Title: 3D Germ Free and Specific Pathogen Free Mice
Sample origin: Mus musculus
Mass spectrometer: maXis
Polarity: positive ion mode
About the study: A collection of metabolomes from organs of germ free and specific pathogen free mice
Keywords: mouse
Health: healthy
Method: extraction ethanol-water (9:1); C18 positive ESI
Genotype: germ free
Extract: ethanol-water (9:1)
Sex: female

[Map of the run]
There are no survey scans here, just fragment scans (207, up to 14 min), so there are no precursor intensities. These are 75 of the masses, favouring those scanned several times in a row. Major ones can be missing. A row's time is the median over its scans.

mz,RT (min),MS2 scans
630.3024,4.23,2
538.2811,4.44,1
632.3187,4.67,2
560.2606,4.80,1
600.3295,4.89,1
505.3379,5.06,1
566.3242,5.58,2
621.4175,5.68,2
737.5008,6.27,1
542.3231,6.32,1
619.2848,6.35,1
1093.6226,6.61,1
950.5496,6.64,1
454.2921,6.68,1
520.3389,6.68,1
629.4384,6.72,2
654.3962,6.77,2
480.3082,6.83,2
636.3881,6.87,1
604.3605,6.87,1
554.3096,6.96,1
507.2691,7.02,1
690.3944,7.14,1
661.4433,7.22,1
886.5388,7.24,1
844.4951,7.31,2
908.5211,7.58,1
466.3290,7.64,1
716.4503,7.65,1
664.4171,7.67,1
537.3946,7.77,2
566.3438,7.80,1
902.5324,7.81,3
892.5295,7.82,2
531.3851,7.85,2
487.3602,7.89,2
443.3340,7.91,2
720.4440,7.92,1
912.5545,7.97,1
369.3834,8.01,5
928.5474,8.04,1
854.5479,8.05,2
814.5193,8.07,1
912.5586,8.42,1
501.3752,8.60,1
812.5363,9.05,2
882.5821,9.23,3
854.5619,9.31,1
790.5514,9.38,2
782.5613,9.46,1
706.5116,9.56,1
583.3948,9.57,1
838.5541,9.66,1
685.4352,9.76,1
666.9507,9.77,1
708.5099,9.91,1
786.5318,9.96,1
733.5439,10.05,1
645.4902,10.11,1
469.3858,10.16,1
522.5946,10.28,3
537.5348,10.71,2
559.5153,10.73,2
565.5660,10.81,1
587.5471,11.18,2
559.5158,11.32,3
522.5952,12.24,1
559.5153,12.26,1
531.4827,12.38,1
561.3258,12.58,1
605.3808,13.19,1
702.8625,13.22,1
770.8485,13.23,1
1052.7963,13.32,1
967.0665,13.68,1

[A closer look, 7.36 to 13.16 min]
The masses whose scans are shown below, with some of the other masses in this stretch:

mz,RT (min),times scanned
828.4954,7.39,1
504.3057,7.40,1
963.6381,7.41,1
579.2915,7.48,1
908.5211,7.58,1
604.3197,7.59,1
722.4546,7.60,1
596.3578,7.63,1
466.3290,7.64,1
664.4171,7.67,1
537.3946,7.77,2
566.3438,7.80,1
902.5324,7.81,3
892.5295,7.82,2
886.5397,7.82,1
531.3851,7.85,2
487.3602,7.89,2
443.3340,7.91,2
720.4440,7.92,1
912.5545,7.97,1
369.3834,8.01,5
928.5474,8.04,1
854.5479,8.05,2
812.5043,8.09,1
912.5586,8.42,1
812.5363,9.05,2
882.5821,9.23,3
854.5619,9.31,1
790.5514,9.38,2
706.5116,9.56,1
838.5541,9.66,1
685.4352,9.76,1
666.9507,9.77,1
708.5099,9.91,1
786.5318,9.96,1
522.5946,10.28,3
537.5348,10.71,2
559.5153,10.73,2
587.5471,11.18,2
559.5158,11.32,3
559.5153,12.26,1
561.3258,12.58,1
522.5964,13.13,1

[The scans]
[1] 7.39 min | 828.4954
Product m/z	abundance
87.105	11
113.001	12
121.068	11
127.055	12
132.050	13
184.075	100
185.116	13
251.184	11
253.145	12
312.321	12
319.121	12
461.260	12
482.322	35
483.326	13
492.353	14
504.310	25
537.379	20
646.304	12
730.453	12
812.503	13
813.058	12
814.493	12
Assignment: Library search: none. No formula scored well. Low-mass fragments fit 127.055 C10H7+.

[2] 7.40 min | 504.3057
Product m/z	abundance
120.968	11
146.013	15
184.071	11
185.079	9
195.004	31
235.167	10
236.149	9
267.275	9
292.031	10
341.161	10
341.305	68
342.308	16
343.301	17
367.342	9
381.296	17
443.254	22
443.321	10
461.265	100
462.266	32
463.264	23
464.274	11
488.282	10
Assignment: Likely the lipid LPE 18:0 (C23H48NO7P, [M+Na]+).
Fragment ions:
  120.968 C2H2O4P+
  185.079 C7H14NaO4+
  235.167 C13H24NaO2+
  341.305 C21H41O3+
  381.296 C21H42NaO4+
  443.254 C21H41NaO6P+ (loss of C2H7NO)
  461.265 C21H43NaO7P+ (loss of C2H5N)

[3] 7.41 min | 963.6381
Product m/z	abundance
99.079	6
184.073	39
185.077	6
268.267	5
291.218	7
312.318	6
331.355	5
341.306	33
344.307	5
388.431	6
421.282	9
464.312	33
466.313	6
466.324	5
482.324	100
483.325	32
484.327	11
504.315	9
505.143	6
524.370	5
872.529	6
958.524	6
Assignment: Comes out with scan 2, and together they fit one molecule, C23H48NO7P, as [M+Na]+ there and [2M+H]+ here. The ion is then C46H97N2O14P2+.
Fragment ions:
  341.306 C21H41O3+
  464.312 C23H47NO6P+

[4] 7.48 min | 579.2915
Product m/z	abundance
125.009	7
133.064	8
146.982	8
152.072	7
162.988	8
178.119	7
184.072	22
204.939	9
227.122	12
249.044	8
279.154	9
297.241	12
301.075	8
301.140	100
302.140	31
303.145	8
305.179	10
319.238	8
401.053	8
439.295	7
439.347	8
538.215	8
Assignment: Tentative composition C32H44NaO8+. A better scan would help confirm this.
Fragment ions:
  133.064 C9H9O+
  301.140 C16H22NaO4+
  439.295 C30H40NaO+

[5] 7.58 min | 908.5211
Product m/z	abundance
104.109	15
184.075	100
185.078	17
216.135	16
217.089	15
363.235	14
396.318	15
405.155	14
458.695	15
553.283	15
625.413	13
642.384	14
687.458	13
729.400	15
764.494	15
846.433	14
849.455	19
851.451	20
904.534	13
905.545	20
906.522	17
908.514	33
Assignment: Tentative composition C46H80NNaO13P+. This ion alone may not settle the call.
Fragment ions:
  216.135 C12H19NNaO+
  217.089 C16H11N+•
  405.155 C21H25O8+
  729.400 C37H62O12P+
  849.455 C43H71NaO13P+ (loss of C3H9N)
  851.451 C42H71NNaO13P+•

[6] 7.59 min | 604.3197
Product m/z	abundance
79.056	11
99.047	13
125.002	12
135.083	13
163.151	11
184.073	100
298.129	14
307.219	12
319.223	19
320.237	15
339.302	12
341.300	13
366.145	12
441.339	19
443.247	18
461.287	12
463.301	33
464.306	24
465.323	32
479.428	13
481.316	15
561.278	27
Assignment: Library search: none. No formula scored well. Neutral losses: C2H8NO4P to 463.301.

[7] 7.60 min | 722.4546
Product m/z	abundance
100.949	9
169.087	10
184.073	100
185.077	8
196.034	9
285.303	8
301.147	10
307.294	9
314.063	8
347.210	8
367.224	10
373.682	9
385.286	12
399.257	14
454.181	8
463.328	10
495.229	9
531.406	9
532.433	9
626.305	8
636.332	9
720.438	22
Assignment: Tentative composition C36H69NO11P+. A better scan would help confirm this.
Fragment ions:
  169.087 C9H13O3+
  314.063 C9H17NO9P+
  367.224 C17H36O6P+
  385.286 C22H42O3P+
  454.181 C18H33NO10P+
  463.328 C24H47O8+
  531.406 C33H55O5+

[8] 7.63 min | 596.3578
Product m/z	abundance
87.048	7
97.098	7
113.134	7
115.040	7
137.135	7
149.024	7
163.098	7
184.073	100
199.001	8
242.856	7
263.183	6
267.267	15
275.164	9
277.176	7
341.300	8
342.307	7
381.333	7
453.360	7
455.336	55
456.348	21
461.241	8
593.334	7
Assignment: Tentative composition C28H55NO10P+. A better scan would help confirm this.
Fragment ions:
  149.024 C8H5O3+
  199.001 C4H8O7P+
  267.267 C18H35O+
  275.164 C17H23O3+
  453.360 C27H49O5+
  455.336 C26H47O6+

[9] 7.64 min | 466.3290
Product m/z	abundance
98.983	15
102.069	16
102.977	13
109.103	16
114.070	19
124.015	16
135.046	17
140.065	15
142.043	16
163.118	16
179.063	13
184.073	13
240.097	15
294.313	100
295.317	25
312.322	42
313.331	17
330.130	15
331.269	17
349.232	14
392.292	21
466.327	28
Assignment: Tentative composition C23H49NO6P+.

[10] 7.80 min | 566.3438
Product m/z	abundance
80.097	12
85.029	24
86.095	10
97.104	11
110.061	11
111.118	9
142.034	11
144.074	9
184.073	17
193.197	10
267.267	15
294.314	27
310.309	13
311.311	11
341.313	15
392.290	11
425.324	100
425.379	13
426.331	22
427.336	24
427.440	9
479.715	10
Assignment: Tentative composition C27H53NO9P+.
Fragment ions:
  85.029 C4H5O2+
  110.061 C6H8NO+
  142.034 C2H8NO6+
  267.267 C18H35O+
  294.314 C20H40N+
  310.309 C20H40NO+
  392.290 C20H43NO4P+
  425.324 C25H45O5+
  427.336 C25H48O3P+

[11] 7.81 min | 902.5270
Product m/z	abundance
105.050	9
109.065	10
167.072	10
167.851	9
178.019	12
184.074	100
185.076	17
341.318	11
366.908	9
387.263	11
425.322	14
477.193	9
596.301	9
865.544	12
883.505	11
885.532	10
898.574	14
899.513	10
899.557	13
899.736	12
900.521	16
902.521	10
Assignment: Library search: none. No formula scored well. Low-mass fragments fit 109.065 C7H9O+.

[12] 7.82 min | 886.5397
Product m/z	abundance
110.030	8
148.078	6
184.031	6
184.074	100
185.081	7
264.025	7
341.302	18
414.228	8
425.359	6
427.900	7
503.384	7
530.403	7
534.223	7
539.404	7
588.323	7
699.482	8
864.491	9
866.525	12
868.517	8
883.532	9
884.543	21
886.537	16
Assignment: Tentative composition C46H81NO13P+. A better scan would help confirm this.
Fragment ions:
  185.081 C9H13O4+
  414.228 C24H32NO5+
  503.384 C28H56O5P+
  530.403 C29H56NO7+
  886.537 C46H81NO13P+ (precursor)

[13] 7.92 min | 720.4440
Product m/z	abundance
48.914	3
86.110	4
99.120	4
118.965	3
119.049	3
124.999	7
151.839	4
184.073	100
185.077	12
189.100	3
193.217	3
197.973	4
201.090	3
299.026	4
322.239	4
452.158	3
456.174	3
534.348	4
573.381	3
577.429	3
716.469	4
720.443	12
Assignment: Likely the lipid PC 28:3;O3 (C36H66NO11P, [M+H]+).
Fragment ions:
  124.999 C2H6O4P+
  720.443 C36H67NO11P+ (precursor)

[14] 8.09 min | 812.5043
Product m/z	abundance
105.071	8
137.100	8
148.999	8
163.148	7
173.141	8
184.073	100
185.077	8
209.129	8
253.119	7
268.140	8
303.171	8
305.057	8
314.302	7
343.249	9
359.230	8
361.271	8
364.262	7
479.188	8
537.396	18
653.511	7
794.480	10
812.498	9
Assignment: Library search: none. No formula scored well. Low-mass fragments fit 163.148 C12H19+, 105.071 C8H9+.

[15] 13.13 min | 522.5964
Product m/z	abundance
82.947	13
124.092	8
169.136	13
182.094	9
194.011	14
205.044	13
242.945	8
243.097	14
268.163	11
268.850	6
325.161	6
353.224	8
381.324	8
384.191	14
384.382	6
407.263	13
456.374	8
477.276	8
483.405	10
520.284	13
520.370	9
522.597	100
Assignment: Tentative composition C36H76N+. Much of the strong signal is not assigned to this ion.

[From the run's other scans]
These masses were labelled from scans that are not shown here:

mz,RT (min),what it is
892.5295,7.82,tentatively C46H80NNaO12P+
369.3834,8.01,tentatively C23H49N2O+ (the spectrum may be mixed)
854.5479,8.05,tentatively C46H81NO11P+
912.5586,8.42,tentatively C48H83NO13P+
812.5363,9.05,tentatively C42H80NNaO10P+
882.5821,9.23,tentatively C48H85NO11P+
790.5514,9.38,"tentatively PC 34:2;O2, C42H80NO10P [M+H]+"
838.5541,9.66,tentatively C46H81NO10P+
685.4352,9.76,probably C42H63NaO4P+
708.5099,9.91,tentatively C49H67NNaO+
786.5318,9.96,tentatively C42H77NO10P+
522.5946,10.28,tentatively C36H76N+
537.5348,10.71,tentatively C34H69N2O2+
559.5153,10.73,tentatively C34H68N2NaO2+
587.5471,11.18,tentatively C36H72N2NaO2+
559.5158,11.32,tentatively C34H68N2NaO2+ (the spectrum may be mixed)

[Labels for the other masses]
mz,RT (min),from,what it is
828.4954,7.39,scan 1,no label
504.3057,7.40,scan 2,"likely LPE 18:0, C23H48NO7P [M+Na]+"
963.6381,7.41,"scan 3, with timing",probably [2M+H]+ of the molecule that gives 504.3057 (likely LPE 18:0)
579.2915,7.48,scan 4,tentatively C32H44NaO8+
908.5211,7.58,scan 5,tentatively C46H80NNaO13P+
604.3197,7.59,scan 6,no label
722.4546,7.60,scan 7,tentatively C36H69NO11P+
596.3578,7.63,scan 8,tentatively C28H55NO10P+
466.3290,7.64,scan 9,tentatively C23H49NO6P+
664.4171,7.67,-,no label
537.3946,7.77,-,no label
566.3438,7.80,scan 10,tentatively C27H53NO9P+
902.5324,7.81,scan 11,no label
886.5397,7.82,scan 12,tentatively C46H81NO13P+
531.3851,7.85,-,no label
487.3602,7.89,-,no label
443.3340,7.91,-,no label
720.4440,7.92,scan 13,"likely PC 28:3;O3, C36H66NO11P [M+H]+"
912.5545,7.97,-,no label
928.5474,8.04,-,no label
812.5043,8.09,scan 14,no label
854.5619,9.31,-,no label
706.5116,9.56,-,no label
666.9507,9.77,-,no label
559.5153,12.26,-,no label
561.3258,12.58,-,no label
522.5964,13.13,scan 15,tentatively C36H76N+ (the spectrum may be mixed)

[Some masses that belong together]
- At 7.40 min, 2 masses probably come from one molecule, likely LPE 18:0 (C23H48NO7P): 504.3057 [M+Na]+ and 963.6381 [2M+H]+.